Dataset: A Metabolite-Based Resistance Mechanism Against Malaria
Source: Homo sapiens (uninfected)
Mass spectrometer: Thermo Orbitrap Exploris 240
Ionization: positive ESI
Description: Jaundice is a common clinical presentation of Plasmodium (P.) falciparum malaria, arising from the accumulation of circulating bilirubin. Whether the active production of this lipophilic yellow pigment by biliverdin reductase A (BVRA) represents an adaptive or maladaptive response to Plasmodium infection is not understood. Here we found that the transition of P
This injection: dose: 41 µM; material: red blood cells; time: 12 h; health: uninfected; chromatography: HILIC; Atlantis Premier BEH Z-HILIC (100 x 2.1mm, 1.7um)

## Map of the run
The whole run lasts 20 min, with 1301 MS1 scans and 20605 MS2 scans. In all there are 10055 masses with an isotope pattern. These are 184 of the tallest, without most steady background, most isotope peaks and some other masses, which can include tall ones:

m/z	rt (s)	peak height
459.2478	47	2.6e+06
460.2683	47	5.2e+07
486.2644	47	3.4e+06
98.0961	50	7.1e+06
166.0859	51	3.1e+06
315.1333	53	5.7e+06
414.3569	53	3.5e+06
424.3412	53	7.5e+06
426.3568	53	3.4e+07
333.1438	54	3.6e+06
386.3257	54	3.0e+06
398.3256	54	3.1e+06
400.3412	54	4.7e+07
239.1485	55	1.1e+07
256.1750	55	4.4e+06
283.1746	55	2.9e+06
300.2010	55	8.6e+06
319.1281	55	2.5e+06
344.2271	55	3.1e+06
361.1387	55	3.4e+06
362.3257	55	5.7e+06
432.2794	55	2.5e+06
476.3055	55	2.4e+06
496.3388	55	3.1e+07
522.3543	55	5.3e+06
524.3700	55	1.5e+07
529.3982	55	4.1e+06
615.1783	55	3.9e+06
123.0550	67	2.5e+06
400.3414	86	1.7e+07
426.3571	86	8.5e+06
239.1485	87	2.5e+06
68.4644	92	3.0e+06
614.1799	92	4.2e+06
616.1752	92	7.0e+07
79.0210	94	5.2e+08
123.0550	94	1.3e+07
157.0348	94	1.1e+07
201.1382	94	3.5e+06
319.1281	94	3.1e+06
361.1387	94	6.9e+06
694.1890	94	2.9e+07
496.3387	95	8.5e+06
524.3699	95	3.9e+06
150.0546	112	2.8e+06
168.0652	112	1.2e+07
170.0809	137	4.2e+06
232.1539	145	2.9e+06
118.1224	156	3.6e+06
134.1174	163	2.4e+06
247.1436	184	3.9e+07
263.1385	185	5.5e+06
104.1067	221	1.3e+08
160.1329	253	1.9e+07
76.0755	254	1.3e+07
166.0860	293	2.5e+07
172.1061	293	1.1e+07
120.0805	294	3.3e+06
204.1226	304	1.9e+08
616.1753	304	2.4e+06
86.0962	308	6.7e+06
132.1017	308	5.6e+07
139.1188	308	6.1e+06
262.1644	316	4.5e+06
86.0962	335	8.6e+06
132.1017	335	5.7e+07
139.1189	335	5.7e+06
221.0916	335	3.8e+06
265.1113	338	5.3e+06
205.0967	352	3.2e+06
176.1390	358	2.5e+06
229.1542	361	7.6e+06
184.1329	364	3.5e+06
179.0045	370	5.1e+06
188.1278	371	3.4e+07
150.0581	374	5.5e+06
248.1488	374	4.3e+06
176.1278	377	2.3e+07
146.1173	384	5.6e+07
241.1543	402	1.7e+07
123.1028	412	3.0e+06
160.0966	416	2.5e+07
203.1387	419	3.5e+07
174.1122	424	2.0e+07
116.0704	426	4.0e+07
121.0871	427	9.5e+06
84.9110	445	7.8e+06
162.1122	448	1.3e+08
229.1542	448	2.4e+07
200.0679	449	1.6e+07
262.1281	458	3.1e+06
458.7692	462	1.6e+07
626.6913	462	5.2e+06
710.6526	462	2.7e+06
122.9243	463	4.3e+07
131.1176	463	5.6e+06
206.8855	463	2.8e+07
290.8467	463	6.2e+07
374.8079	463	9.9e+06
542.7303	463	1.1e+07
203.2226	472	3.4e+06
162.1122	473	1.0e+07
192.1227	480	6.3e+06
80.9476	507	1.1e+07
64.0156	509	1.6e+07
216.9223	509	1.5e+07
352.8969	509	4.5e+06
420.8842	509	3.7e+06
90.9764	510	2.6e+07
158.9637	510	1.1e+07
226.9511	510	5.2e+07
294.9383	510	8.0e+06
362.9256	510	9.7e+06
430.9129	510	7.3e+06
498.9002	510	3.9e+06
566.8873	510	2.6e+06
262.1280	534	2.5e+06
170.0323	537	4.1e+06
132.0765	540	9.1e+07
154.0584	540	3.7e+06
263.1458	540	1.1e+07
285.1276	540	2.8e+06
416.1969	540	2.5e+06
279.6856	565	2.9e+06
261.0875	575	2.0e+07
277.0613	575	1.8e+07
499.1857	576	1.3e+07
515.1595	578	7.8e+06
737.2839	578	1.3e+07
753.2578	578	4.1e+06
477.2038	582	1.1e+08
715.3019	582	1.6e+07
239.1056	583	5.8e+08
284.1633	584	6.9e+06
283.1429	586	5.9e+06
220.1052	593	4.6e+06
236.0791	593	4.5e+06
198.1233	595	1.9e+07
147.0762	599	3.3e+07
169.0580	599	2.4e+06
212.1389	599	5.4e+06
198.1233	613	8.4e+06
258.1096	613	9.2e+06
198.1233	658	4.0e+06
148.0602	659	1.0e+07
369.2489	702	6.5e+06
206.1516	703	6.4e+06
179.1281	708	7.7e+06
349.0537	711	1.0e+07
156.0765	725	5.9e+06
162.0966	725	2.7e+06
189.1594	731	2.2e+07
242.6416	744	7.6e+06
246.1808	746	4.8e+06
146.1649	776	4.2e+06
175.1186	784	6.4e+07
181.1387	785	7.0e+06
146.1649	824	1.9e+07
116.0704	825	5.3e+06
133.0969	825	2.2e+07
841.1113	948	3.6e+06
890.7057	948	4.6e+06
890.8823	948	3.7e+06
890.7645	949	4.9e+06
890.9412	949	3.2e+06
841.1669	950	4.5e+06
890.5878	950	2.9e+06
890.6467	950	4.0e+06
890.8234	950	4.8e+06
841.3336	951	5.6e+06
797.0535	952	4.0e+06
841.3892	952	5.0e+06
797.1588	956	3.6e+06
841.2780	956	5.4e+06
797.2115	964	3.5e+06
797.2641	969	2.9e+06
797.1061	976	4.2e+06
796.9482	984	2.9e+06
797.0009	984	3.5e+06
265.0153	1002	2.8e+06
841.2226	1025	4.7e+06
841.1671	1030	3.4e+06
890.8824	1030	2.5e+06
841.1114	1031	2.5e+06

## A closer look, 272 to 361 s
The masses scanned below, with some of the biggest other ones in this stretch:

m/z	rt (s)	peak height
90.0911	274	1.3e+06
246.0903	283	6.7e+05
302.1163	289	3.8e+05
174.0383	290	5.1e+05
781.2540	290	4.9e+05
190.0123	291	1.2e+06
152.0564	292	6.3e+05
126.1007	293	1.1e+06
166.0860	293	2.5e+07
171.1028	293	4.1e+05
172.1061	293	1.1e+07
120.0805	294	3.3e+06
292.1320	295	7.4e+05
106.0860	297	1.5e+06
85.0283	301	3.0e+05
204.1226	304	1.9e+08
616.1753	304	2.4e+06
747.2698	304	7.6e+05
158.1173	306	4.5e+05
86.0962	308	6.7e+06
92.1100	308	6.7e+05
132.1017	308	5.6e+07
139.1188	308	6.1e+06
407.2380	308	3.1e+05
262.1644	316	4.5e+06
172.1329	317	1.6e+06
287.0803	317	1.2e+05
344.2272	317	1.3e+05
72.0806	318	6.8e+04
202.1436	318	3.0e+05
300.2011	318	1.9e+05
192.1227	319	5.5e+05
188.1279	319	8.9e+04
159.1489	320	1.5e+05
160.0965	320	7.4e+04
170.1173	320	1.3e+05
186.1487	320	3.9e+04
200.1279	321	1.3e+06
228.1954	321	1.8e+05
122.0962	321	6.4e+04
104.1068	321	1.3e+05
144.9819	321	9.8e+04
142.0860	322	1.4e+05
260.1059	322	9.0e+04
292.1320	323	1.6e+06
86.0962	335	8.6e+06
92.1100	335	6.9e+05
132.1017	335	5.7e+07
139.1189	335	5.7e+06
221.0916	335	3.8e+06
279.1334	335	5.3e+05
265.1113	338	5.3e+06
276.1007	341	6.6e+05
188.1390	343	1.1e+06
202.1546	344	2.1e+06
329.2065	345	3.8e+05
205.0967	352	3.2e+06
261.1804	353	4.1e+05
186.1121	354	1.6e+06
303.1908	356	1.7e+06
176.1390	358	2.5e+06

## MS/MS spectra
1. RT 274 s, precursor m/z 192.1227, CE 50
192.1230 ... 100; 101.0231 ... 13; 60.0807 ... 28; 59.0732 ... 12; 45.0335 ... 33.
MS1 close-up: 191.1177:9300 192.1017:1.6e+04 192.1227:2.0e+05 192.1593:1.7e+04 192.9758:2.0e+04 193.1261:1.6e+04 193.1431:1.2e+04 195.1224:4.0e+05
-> Composition C8H18NO4+; not identified further. Confidence 1.00.
Peak assignments:
192.1230 C8H18NO4+ precursor
101.0231 C4H5O3+
60.0807 C3H10N+ (loss of C5H8O4)
45.0335 C2H5O+ (loss of C6H13NO3)

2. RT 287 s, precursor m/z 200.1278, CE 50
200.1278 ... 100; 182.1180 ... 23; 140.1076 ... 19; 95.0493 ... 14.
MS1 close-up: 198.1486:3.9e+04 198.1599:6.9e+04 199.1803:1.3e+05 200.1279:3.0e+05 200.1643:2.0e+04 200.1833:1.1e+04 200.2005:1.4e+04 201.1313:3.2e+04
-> Composition C10H18NO3+; not identified further. Confidence 0.98.
Peak assignments:
200.1278 C10H18NO3+ precursor
182.1180 C10H16NO2+ (loss of H2O)
140.1076 C8H14NO+ (loss of C2H4O2)
95.0493 C6H7O+ (loss of C4H11NO2)

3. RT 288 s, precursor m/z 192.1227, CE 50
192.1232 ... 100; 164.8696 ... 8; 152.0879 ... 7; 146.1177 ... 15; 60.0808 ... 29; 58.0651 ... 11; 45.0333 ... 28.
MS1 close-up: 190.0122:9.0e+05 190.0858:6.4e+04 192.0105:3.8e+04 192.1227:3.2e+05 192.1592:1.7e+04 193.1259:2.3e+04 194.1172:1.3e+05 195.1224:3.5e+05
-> Composition C8H18NO4+; not identified further. Confidence 1.00.
Peak assignments:
192.1232 C8H18NO4+ precursor
146.1177 C7H16NO2+ (loss of CH2O2)
60.0808 C3H10N+ (loss of C5H8O4)
58.0651 C3H8N+ (loss of C5H10O4)
45.0333 C2H5O+ (loss of C6H13NO3)

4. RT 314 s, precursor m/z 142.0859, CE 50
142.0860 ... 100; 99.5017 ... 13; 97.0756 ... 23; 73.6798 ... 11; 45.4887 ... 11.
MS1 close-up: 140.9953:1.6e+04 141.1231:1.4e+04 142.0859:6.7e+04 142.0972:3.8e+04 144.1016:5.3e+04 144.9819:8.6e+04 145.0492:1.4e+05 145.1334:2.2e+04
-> Composition C7H12NO2+; not identified further. A better scan would help confirm this.

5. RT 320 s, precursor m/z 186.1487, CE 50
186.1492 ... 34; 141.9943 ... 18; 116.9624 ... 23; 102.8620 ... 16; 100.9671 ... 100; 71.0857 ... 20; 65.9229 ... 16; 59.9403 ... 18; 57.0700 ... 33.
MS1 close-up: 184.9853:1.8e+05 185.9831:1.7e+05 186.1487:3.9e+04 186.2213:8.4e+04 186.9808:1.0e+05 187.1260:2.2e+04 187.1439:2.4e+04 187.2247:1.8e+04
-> Best ion formula, uncertain: C10H20NO2+. Some main peaks are unassigned, so the spectrum may be mixed. The spectrum may be mixed.

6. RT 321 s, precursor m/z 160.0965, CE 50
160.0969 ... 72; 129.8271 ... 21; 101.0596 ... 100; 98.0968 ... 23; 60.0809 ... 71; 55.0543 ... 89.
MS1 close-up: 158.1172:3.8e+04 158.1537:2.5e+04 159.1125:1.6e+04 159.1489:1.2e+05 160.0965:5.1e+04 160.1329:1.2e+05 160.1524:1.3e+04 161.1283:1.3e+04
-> Tentatively C2:0 N-Acyl 5-aminovaleric acid, CC(=O)NCCCCC(=O)O (C7H13NO3, [M+H]+). Confidence 0.51. The spectrum may be mixed.
Ranked candidates for C7H13NO3 [M+H]+:
C2:0 N-Acyl 5-aminovaleric acid, CC(=O)NCCCCC(=O)O: 0.51
not listed: 0.49
Peak assignments:
160.0969 C7H14NO3+ precursor
101.0596 C5H9O2+ (loss of C2H5NO)
98.0968 C6H12N+ (loss of CH2O3)
60.0809 C3H10N+ (loss of C4H4O3)
55.0543 C4H7+ (loss of C3H7NO3)

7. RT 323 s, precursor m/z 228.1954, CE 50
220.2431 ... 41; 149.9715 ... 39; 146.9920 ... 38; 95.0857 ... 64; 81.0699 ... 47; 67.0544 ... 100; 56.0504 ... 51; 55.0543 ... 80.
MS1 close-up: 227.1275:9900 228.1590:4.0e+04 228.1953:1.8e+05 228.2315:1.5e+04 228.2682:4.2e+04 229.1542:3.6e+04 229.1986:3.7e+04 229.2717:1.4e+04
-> C13H26NO2+; most likely C13H25NO2 as [M+H]+. No structure assigned. Confidence 0.80.
Peak assignments:
95.0857 C7H11+ (loss of C6H15NO2)
81.0699 C6H9+ (loss of C7H17NO2)
67.0544 C5H7+ (loss of C8H19NO2)
56.0504 C3H6N+ (loss of C10H20O2)
55.0543 C4H7+ (loss of C9H19NO2)

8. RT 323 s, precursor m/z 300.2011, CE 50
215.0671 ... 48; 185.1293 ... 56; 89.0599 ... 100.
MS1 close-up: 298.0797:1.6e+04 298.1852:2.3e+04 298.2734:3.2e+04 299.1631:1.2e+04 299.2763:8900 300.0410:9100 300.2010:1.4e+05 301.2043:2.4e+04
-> Best ion formula, uncertain: C12H30NO7+. This ion alone may not settle the call.

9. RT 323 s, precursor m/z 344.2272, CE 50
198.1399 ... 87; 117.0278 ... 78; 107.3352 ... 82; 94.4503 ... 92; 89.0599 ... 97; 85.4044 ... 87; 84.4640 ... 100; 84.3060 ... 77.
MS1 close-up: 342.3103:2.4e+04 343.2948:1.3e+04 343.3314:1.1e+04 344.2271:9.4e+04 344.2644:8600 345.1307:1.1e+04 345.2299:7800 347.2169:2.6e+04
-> Best ion formula, uncertain: C14H34NO8+. Some main peaks are unassigned, so the spectrum may be mixed.

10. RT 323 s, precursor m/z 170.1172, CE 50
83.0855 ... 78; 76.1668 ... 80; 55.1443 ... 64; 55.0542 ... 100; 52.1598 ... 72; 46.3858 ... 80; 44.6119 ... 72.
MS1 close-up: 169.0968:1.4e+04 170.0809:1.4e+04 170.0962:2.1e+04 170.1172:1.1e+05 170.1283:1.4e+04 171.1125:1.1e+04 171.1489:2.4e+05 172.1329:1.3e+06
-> Composition C9H16NO2+; not identified further. Some main peaks are unassigned, so the spectrum may be mixed.

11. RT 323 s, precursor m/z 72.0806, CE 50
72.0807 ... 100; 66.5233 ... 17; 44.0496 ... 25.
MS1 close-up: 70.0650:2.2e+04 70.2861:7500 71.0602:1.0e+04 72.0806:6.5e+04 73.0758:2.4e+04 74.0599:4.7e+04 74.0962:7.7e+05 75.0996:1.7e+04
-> Composition C4H10N+; not identified further. A better scan would help confirm this. Confidence 0.97.
Peak assignments:
72.0807 C4H10N+ precursor
44.0496 C2H6N+ (loss of C2H4)

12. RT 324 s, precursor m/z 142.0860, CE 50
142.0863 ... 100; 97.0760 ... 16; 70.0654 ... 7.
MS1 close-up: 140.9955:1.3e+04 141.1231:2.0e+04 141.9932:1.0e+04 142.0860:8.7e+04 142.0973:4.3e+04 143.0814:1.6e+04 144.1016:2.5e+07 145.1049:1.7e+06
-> Composition C7H12NO2+; not identified further. A better scan would help confirm this.

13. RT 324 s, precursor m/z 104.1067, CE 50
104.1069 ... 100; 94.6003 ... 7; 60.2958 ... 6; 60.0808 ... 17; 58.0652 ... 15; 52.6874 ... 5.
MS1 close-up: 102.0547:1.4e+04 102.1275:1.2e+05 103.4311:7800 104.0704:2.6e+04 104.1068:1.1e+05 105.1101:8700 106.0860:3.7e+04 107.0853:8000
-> [M]+ of C5H14NO: Choline, C[N+](C)(C)CCO. Confidence 0.92. Likely class: Organonitrogen compounds.
Ranked candidates for C5H14NO [M]+:
Choline, C[N+](C)(C)CCO: 0.92
not listed: 0.08
Peak assignments:
104.1069 C5H14NO+ precursor
60.0808 C3H10N+ protonated trimethylamine
58.0652 C3H8N+ dimethyliminium

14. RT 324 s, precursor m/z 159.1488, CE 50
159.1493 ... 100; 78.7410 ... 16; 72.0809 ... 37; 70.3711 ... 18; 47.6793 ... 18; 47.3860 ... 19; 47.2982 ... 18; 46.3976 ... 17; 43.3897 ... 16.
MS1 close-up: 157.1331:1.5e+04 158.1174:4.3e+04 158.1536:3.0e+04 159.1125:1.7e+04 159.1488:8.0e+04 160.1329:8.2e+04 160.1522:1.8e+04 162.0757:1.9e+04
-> Composition C8H19N2O+; not identified further. A better scan would help confirm this.

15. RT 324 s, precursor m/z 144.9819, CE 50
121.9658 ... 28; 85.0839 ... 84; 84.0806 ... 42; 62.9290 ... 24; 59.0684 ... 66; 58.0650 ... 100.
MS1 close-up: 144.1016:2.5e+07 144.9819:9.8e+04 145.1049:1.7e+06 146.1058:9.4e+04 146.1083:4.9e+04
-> Reads as inorganic or metal-containing ion. A better scan would help confirm this. Confidence 0.78. The spectrum may be mixed.

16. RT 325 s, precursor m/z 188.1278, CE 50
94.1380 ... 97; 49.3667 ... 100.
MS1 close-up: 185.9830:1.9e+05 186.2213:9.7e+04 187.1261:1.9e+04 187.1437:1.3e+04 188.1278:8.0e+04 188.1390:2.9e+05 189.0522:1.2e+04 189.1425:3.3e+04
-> Best ion formula, uncertain: C9H18NO3+. A better scan would help confirm this. Some main peaks are unassigned, so the spectrum may be mixed. The spectrum may be mixed.

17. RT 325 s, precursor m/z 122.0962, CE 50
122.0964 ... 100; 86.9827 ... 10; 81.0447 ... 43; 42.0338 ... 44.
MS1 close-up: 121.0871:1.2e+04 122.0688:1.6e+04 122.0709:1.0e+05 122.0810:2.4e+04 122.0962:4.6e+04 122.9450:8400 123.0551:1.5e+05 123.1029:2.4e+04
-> C8H12N+; most likely C8H11N as [M+H]+. No structure assigned. The spectrum may be mixed.

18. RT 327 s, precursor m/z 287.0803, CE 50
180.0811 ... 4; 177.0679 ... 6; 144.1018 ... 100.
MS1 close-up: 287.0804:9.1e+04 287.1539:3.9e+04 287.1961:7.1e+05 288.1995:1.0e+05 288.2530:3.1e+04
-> Best ion formula, uncertain: C9H21O6P2+. A better scan would help confirm this. Some main peaks are unassigned, so the spectrum may be mixed. The spectrum may be mixed.

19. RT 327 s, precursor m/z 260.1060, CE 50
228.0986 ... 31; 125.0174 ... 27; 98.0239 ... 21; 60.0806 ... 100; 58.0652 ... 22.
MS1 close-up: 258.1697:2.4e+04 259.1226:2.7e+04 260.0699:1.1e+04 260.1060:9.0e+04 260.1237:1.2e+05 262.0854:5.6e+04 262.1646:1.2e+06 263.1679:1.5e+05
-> Best ion formula, uncertain: C10H18N3O3S+. A better scan would help confirm this. Confidence 0.80. The spectrum may be mixed.
Peak assignments:
125.0174 C5H5N2S+ (loss of C5H13NO3)
98.0239 C4H4NO2+ (loss of C6H14N2OS)
60.0806 C3H10N+
58.0652 C3H8N+

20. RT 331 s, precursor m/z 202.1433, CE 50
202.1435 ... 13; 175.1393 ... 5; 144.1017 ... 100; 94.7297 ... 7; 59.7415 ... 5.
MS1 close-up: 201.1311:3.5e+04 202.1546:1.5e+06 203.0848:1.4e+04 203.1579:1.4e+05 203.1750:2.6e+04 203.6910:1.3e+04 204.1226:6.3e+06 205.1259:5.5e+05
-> Composition C10H20NO3+; not identified further. A better scan would help confirm this. Confidence 0.97. The spectrum may be mixed.
Peak assignments:
202.1435 C10H20NO3+ precursor
144.1017 C7H14NO2+ (loss of C3H6O)

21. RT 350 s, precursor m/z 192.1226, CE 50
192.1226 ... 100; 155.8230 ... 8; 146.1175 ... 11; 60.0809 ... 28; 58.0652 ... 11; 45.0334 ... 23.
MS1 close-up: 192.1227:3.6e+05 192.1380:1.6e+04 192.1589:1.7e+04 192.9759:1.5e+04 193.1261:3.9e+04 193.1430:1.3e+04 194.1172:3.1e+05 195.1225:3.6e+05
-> Composition C8H18NO4+; not identified further. Confidence 1.00.
Peak assignments:
192.1226 C8H18NO4+ precursor
146.1175 C7H16NO2+ (loss of CH2O2)
60.0809 C3H10N+ (loss of C5H8O4)
58.0652 C3H8N+ (loss of C5H10O4)
45.0334 C2H5O+ (loss of C6H13NO3)

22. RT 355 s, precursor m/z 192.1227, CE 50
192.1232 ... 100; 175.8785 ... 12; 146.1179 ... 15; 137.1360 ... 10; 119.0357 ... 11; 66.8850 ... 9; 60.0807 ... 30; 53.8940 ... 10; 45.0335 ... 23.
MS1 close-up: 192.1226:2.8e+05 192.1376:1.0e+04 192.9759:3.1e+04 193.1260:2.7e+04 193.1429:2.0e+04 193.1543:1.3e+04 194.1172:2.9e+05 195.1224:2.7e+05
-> Composition C8H18NO4+; not identified further. Confidence 0.91.
Peak assignments:
192.1232 C8H18NO4+ precursor
146.1179 C7H16NO2+ (loss of CH2O2)
60.0807 C3H10N+ (loss of C5H8O4)
45.0335 C2H5O+ (loss of C6H13NO3)

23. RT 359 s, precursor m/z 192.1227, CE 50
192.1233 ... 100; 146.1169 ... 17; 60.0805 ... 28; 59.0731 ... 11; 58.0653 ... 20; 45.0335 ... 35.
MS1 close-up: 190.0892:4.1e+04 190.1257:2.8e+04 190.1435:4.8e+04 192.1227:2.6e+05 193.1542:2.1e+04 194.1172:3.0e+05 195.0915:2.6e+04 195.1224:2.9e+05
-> Composition C8H18NO4+; not identified further. Confidence 1.00.
Peak assignments:
192.1233 C8H18NO4+ precursor
146.1169 C7H16NO2+ (loss of CH2O2)
60.0805 C3H10N+ (loss of C5H8O4)
58.0653 C3H8N+ (loss of C5H10O4)
45.0335 C2H5O+ (loss of C6H13NO3)

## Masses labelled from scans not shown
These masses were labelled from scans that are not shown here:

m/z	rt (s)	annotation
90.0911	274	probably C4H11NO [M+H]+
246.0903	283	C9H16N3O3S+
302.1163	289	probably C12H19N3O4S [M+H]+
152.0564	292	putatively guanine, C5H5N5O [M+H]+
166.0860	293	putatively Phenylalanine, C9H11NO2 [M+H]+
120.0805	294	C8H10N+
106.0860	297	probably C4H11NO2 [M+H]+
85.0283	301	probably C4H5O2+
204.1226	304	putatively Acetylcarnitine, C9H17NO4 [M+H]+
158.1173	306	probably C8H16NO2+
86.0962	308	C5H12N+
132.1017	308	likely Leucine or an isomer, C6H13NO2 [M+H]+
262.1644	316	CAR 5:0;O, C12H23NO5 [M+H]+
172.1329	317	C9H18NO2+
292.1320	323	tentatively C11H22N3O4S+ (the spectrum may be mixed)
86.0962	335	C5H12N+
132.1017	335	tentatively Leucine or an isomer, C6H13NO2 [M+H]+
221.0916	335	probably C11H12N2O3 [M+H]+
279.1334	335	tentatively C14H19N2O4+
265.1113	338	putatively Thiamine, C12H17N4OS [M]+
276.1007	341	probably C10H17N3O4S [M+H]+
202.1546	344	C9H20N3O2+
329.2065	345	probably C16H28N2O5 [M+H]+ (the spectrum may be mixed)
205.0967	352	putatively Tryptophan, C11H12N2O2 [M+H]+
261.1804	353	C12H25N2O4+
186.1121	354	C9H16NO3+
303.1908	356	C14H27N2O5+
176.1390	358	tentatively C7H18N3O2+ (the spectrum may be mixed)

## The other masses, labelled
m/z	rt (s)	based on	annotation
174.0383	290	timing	probably [M+Na]+ of the molecule that gives 152.0564 (putatively guanine)
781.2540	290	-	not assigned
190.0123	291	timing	probably [M+K]+ of the molecule that gives 152.0564 (putatively guanine)
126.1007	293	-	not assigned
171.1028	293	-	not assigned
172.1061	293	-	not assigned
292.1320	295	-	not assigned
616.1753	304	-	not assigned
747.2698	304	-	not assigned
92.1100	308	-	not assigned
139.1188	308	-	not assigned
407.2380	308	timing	probably [2M+H]+ of the molecule that gives 204.1226 (putatively Acetylcarnitine)
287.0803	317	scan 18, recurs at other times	tentatively C9H21O6P2+ (the spectrum may be mixed) (perhaps background, or a peak's tail)
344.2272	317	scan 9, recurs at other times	tentatively C14H34NO8+ (the spectrum may be mixed) (perhaps background, or a peak's tail)
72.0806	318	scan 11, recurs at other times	probably C4H10N+ (perhaps background, or a peak's tail)
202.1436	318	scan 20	probably C10H20NO3+ (the spectrum may be mixed)
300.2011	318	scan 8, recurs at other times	tentatively C12H30NO7+ (perhaps background, or a peak's tail)
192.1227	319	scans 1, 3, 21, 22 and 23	C8H18NO4+
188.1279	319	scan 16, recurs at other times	tentatively C9H18NO3+ (the spectrum may be mixed) (perhaps background, or a peak's tail)
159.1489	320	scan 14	probably C8H19N2O+
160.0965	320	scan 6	tentatively C2:0 N-Acyl 5-aminovaleric acid, C7H13NO3 [M+H]+ (the spectrum may be mixed)
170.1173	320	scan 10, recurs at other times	probably C9H16NO2+ (the spectrum may be mixed) (perhaps background, or a peak's tail)
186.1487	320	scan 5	tentatively C10H20NO2+ (the spectrum may be mixed)
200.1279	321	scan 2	C10H18NO3+
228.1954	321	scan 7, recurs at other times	probably C13H25NO2 [M+H]+ (perhaps background, or a peak's tail)
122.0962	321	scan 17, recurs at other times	probably C8H11N [M+H]+ (the spectrum may be mixed) (perhaps background, or a peak's tail)
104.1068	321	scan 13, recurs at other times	Choline, C5H14NO [M]+ (perhaps background, or a peak's tail)
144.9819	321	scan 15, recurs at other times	probably an inorganic or metal-containing ion (perhaps background, or a peak's tail)
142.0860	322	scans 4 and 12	probably C7H12NO2+
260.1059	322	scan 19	tentatively C10H18N3O3S+ (the spectrum may be mixed)
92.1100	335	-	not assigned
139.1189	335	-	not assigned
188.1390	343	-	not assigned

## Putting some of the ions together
- At 292 s, 3 masses probably come from one molecule, putatively guanine (C5H5N5O): 152.0564 [M+H]+, 174.0383 [M+Na]+ and 190.0123 [M+K]+.
- At 304 s, 2 masses probably come from one molecule, putatively Acetylcarnitine (C9H17NO4): 204.1226 [M+H]+ and 407.2380 [2M+H]+.